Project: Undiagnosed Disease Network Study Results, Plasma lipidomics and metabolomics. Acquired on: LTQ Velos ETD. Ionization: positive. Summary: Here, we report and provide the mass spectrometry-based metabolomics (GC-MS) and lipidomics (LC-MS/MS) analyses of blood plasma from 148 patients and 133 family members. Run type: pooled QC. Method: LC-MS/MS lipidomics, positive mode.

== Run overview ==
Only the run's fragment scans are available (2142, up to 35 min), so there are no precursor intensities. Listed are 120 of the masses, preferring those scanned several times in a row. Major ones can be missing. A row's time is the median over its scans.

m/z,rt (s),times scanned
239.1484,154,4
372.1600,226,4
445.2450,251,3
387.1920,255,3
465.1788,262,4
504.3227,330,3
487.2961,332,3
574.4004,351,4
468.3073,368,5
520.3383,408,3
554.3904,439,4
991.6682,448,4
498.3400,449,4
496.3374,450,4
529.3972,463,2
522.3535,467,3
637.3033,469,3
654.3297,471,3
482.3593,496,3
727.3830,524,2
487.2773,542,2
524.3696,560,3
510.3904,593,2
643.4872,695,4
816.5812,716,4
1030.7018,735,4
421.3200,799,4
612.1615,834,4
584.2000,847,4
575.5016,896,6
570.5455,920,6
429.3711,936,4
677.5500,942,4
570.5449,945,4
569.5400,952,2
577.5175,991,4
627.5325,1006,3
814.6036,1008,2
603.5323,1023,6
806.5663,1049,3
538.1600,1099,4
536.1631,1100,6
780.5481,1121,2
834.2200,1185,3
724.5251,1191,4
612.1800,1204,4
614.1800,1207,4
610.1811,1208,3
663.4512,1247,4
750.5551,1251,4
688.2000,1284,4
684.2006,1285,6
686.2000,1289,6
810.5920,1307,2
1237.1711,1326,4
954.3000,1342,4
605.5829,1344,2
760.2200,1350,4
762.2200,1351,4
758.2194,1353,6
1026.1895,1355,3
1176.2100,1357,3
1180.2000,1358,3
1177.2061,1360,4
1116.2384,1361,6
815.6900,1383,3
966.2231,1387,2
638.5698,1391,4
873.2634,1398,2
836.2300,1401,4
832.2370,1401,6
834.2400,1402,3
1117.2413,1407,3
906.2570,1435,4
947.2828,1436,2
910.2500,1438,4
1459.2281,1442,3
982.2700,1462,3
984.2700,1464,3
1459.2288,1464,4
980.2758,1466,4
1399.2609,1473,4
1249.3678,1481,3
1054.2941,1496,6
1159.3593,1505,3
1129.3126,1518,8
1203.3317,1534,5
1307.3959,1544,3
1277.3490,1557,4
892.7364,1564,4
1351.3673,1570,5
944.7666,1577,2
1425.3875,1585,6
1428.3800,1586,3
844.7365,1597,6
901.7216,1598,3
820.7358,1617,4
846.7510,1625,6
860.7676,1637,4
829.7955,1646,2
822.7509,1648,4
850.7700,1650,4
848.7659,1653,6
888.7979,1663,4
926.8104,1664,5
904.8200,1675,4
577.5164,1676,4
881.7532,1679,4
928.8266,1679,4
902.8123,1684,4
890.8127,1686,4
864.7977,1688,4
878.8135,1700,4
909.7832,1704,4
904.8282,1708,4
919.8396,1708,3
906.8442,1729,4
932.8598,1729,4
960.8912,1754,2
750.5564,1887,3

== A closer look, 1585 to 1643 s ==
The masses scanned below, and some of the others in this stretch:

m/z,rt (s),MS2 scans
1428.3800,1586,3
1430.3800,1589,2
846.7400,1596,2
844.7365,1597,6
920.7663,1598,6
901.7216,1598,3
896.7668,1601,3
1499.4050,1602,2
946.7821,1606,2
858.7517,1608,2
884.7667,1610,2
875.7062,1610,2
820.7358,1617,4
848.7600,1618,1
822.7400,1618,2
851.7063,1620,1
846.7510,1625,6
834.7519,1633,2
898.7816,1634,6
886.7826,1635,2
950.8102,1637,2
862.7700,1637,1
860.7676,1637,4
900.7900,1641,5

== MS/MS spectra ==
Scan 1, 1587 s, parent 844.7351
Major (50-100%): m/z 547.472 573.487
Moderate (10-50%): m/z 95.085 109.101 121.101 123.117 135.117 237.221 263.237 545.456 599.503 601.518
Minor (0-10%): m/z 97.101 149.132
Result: Level 3: TG 50:4 | C53H94O6 | [M+NH4]+.
Assigned peaks:
601.518 C39H69O4+
599.503 C39H67O4+
573.487 C37H65O4+
547.472 C35H63O4+
545.456 C35H61O4+
263.237 C18H31O+
237.221 C16H29O+
149.132 C11H17+
135.117 C10H15+
123.117 C9H15+
121.101 C9H13+
109.101 C8H13+
97.101 C7H13+
95.085 C7H11+

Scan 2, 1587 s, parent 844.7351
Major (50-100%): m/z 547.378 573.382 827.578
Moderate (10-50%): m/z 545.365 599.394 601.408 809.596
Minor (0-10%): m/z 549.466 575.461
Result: Composition C53H98NO6+; not identified further. This scan alone may not settle the call. Some main peaks are unassigned, so the spectrum may be mixed.

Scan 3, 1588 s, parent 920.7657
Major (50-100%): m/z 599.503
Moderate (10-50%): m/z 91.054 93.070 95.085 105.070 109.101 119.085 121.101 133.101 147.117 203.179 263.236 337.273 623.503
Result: [M+NH4]+ of TG 56:8, C59H98O6 (rule-based lipid annotation).
Assigned peaks:
623.503 C41H67O4+
599.503 C39H67O4+
337.273 C21H37O3+
263.236 C18H31O+
203.179 C15H23+
147.117 C11H15+
133.101 C10H13+
121.101 C9H13+
119.085 C9H11+
109.101 C8H13+
105.070 C8H9+
95.085 C7H11+
93.070 C7H9+
91.054 C7H7+

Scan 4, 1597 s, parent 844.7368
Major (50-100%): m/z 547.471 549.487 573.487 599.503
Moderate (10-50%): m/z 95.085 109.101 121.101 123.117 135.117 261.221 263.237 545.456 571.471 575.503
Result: [M+NH4]+ of TG 50:4, C53H94O6 (rule-based lipid annotation). Sum composition; the individual chains are not resolved.
Assigned peaks:
599.503 C39H67O4+
575.503 C37H67O4+
573.487 C37H65O4+
571.471 C37H63O4+
549.487 C35H65O4+
547.471 C35H63O4+
545.456 C35H61O4+
263.237 C18H31O+
261.221 C18H29O+
135.117 C10H15+
123.117 C9H15+
121.101 C9H13+
109.101 C8H13+
95.085 C7H11+

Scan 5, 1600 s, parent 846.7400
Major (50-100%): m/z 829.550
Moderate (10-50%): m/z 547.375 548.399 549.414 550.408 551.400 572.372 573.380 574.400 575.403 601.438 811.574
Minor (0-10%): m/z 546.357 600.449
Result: Ion formula probably C53H98NO6+. What was isolated is the M+2 isotope of that ion.

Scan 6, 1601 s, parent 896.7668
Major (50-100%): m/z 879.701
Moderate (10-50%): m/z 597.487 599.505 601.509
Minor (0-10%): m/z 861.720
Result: Level 3: TG 54:6 | C57H98O6 | [M+NH4]+. Only the total of carbons and double bonds is known.
Assigned peaks:
599.505 C39H67O4+
597.487 C39H65O4+

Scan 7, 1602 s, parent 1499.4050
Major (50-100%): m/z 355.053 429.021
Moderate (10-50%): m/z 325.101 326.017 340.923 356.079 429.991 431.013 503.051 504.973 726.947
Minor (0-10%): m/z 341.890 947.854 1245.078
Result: Likely siloxane background ion. This scan alone may not settle the call.

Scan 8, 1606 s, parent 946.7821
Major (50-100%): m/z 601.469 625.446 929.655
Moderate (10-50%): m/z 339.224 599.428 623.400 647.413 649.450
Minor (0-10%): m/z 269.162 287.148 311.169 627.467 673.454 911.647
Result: Ion formula probably C61H104NO6+. Likely class: Glycerolipids.
Assigned peaks:
625.446 C39H61O6+
601.469 C37H63NO5+•
599.428 C37H59O6+

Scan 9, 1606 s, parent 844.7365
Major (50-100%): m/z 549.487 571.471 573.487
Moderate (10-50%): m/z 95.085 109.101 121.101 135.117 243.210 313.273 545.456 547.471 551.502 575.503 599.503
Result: [M+NH4]+ of TG 50:4, C53H94O6 (rule-based lipid annotation).
Assigned peaks:
599.503 C39H67O4+
575.503 C37H67O4+
573.487 C37H65O4+
571.471 C37H63O4+
551.502 C35H67O4+
549.487 C35H65O4+
547.471 C35H63O4+
545.456 C35H61O4+
313.273 C19H37O3+
243.210 C18H27+
135.117 C10H15+
121.101 C9H13+
109.101 C8H13+
95.085 C7H11+

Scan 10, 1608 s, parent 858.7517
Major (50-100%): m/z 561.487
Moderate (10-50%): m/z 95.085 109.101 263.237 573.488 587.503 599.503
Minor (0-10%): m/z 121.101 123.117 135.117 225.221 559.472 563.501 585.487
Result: Level 3: TG 51:4 | C54H96O6 | [M+NH4]+.
Assigned peaks:
599.503 C39H67O4+
587.503 C38H67O4+
585.487 C38H65O4+
573.488 C37H65O4+
563.501 C36H67O4+
561.487 C36H65O4+
559.472 C36H63O4+
263.237 C18H31O+
225.221 C15H29O+
135.117 C10H15+
123.117 C9H15+
121.101 C9H13+
109.101 C8H13+
95.085 C7H11+

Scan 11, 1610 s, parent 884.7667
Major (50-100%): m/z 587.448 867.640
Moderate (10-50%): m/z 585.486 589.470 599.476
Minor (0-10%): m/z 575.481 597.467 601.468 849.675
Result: Ion formula probably C56H102NO6+. Some main peaks are unassigned, so the spectrum may be mixed.

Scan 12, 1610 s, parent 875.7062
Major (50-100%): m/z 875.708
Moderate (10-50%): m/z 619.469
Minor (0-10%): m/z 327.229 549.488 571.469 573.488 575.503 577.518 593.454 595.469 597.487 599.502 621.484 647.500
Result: Likely formula C55H96O6 ([M+Na]+, ion C55H96NaO6+). Likely class: Glycerolipids.
Assigned peaks:
875.708 precursor
647.500 C41H68NaO4+
619.469 C39H64NaO4+
573.488 C37H65O4+
327.229 C20H32NaO2+

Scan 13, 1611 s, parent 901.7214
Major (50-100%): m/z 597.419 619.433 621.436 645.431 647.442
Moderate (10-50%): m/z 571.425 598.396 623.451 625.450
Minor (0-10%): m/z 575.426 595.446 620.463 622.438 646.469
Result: Elutes with scan 6, and together they fit one molecule, C57H98O6, as [M+NH4]+ there and [M+Na]+ here. The ion is then C57H98NaO6+.

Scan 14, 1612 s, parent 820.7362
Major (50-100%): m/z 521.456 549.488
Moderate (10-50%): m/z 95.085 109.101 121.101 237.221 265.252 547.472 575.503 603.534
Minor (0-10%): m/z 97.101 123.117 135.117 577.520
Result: triacylglycerol; TG 48:2; C51H94O6; [M+NH4]+. Only the total of carbons and double bonds is known.
Assigned peaks:
603.534 C39H71O4+
577.520 C37H69O4+
575.503 C37H67O4+
549.488 C35H65O4+
547.472 C35H63O4+
521.456 C33H61O4+
265.252 C18H33O+
237.221 C16H29O+
135.117 C10H15+
123.117 C9H15+
121.101 C9H13+
109.101 C8H13+
97.101 C7H13+
95.085 C7H11+

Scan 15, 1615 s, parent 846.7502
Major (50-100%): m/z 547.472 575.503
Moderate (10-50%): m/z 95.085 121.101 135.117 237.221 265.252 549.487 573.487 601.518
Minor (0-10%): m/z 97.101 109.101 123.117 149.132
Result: triacylglycerol; TG 50:3; C53H96O6; [M+NH4]+.
Assigned peaks:
601.518 C39H69O4+
575.503 C37H67O4+
573.487 C37H65O4+
549.487 C35H65O4+
547.472 C35H63O4+
265.252 C18H33O+
237.221 C16H29O+
149.132 C11H17+
135.117 C10H15+
123.117 C9H15+
121.101 C9H13+
109.101 C8H13+
97.101 C7H13+
95.085 C7H11+

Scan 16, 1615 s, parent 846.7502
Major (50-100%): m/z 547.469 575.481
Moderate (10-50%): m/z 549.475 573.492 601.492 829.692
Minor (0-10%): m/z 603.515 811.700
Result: Ion formula probably C53H100NO6+. Some main peaks are unassigned, so the spectrum may be mixed.

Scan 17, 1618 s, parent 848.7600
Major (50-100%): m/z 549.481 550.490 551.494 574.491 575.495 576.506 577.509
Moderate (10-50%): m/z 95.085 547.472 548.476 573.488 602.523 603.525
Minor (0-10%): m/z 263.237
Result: Ion formula probably C53H100NO6+. What was isolated is the M+2 isotope of that ion.

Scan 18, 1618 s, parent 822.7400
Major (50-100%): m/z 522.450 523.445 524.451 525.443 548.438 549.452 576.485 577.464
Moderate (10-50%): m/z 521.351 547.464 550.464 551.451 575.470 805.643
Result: Ion formula probably C51H98NO6+. What was isolated is the M+2 isotope of that ion.

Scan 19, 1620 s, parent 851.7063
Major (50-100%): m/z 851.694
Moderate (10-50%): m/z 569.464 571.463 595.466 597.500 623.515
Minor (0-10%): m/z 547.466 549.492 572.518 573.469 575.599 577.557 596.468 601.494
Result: Appears at about the same time as scan 15, and together they fit one molecule, C53H96O6, as [M+NH4]+ there and [M+Na]+ here. The ion is then C53H96NaO6+.

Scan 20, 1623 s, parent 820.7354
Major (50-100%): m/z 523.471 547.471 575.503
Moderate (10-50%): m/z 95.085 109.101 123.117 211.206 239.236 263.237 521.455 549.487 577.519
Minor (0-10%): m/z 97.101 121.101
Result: triacylglycerol; TG 48:2; C51H94O6; [M+NH4]+. Sum composition; the individual chains are not resolved.
Assigned peaks:
577.519 C37H69O4+
575.503 C37H67O4+
549.487 C35H65O4+
547.471 C35H63O4+
523.471 C33H63O4+
521.455 C33H61O4+
263.237 C18H31O+
239.236 C16H31O+
211.206 C14H27O+
123.117 C9H15+
121.101 C9H13+
109.101 C8H13+
97.101 C7H13+
95.085 C7H11+

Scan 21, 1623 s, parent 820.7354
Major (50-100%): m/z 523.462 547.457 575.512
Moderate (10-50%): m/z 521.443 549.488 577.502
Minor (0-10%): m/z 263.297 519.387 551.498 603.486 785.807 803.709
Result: Composition C51H98NO6+; not identified further. Likely class: Glycerolipids.
Assigned peaks:
803.709 C51H95O6+ (loss of NH3)
549.488 C35H65O4+
547.457 C34H61NO4+•
521.443 C32H59NO4+•

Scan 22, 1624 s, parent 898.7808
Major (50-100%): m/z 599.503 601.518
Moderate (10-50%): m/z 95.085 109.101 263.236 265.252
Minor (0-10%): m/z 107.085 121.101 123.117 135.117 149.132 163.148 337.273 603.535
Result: Level 3: TG 54:5 | C57H100O6 | [M+NH4]+. Only the total of carbons and double bonds is known.
Assigned peaks:
603.535 C39H71O4+
601.518 C39H69O4+
599.503 C39H67O4+
337.273 C21H37O3+
265.252 C18H33O+
263.236 C18H31O+
163.148 C12H19+
149.132 C11H17+
135.117 C10H15+
123.117 C9H15+
121.101 C9H13+
109.101 C8H13+
107.085 C8H11+
95.085 C7H11+

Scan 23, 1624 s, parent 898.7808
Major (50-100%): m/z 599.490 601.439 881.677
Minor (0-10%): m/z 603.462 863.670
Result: Composition C57H104NO6+; not identified further. This scan alone may not settle the call.

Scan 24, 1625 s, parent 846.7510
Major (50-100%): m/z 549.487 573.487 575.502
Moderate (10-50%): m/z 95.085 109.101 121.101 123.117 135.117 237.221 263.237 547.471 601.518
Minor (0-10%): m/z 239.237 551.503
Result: triacylglycerol; TG 50:3; C53H96O6; [M+NH4]+.
Assigned peaks:
601.518 C39H69O4+
575.502 C37H67O4+
573.487 C37H65O4+
551.503 C35H67O4+
549.487 C35H65O4+
547.471 C35H63O4+
263.237 C18H31O+
239.237 C16H31O+
237.221 C16H29O+
135.117 C10H15+
123.117 C9H15+
121.101 C9H13+
109.101 C8H13+
95.085 C7H11+

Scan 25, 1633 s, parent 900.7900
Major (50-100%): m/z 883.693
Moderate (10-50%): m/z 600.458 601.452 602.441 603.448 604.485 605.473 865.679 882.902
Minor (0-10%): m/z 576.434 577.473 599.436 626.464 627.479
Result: Ion formula probably C57H104NO6+. What was isolated is the M+2 isotope of that ion.

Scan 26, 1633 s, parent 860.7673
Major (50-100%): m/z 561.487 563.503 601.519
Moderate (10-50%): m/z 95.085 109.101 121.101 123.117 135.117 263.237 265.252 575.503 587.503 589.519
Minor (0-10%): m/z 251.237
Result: [M+NH4]+ of TG 51:3, C54H98O6 (rule-based lipid annotation). Only the total of carbons and double bonds is known.
Assigned peaks:
601.519 C39H69O4+
589.519 C38H69O4+
587.503 C38H67O4+
575.503 C37H67O4+
563.503 C36H67O4+
561.487 C36H65O4+
265.252 C18H33O+
263.237 C18H31O+
251.237 C17H31O+
135.117 C10H15+
123.117 C9H15+
121.101 C9H13+
109.101 C8H13+
95.085 C7H11+

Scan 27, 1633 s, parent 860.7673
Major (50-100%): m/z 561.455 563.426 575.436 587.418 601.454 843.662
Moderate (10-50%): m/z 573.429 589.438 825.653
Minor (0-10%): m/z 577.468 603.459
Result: Ion formula probably C54H102NO6+. This scan alone may not settle the call. Some main peaks are unassigned, so the spectrum may be mixed.

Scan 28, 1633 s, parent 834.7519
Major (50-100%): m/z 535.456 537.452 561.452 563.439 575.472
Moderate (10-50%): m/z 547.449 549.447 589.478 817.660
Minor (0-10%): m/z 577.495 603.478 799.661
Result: Composition C52H100NO6+; not identified further. This scan alone may not settle the call. Some main peaks are unassigned, so the spectrum may be mixed.

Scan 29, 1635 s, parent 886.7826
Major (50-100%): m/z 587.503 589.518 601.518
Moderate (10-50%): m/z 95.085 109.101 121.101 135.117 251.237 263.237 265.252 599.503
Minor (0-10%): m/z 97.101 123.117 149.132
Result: [M+NH4]+ of TG 53:4, C56H100O6 (rule-based lipid annotation). Only the total of carbons and double bonds is known.
Assigned peaks:
601.518 C39H69O4+
599.503 C39H67O4+
589.518 C38H69O4+
587.503 C38H67O4+
265.252 C18H33O+
263.237 C18H31O+
251.237 C17H31O+
149.132 C11H17+
135.117 C10H15+
123.117 C9H15+
121.101 C9H13+
109.101 C8H13+
97.101 C7H13+
95.085 C7H11+

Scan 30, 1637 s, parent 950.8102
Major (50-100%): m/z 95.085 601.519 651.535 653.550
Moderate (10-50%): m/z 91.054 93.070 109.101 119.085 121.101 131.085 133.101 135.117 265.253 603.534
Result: Lipid: TG 58:7 (C61H104O6, [M+NH4]+). Sum composition; the individual chains are not resolved.
Assigned peaks:
653.550 C43H73O4+
651.535 C43H71O4+
603.534 C39H71O4+
601.519 C39H69O4+
265.253 C18H33O+
135.117 C10H15+
133.101 C10H13+
131.085 C10H11+
121.101 C9H13+
119.085 C9H11+
109.101 C8H13+
95.085 C7H11+
93.070 C7H9+
91.054 C7H7+

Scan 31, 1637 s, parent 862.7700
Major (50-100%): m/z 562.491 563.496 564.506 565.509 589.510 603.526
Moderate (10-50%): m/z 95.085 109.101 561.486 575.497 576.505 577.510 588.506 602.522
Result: Ion formula probably C54H102NO6+. What was isolated is the M+2 isotope of that ion.

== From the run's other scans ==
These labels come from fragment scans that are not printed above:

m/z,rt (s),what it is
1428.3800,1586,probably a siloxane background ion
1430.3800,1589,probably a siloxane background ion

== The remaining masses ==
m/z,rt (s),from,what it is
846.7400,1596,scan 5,perhaps an isotope peak of C53H98NO6+
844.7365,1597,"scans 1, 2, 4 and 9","TG 50:4, C53H94O6 [M+NH4]+"
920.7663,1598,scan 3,"TG 56:8, C59H98O6 [M+NH4]+"
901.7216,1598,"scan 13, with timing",probably [M+Na]+ of the molecule that gives 896.7668 (TG 54:6)
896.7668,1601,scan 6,"TG 54:6, C57H98O6 [M+NH4]+"
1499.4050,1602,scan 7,probably a siloxane background ion
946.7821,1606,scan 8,tentatively C61H104NO6+
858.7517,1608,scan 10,"TG 51:4, C54H96O6 [M+NH4]+"
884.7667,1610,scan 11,tentatively C56H102NO6+ (the spectrum may be mixed)
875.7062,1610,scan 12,probably C55H96O6 [M+Na]+
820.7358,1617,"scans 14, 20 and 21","TG 48:2, C51H94O6 [M+NH4]+"
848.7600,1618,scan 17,perhaps an isotope peak of C53H100NO6+
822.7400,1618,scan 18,perhaps an isotope peak of C51H98NO6+
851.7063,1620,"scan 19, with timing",probably [M+Na]+ of the molecule that gives 846.7510 (TG 50:3)
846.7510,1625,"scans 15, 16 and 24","TG 50:3, C53H96O6 [M+NH4]+"
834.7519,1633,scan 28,probably C52H100NO6+ (the spectrum may be mixed)
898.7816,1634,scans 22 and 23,"TG 54:5, C57H100O6 [M+NH4]+"
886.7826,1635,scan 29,"TG 53:4, C56H100O6 [M+NH4]+"
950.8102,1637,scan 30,"TG 58:7, C61H104O6 [M+NH4]+"
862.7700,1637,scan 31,perhaps an isotope peak of C54H102NO6+
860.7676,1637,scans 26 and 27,"TG 51:3, C54H98O6 [M+NH4]+"
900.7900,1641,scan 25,perhaps an isotope peak of C57H104NO6+

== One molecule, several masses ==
- At 1601 s, 2 masses probably come from one molecule, TG 54:6 (C57H98O6): 896.7668 [M+NH4]+ and 901.7216 [M+Na]+.
- At 1625 s, 2 masses probably come from one molecule, TG 50:3 (C53H96O6): 846.7510 [M+NH4]+ and 851.7063 [M+Na]+.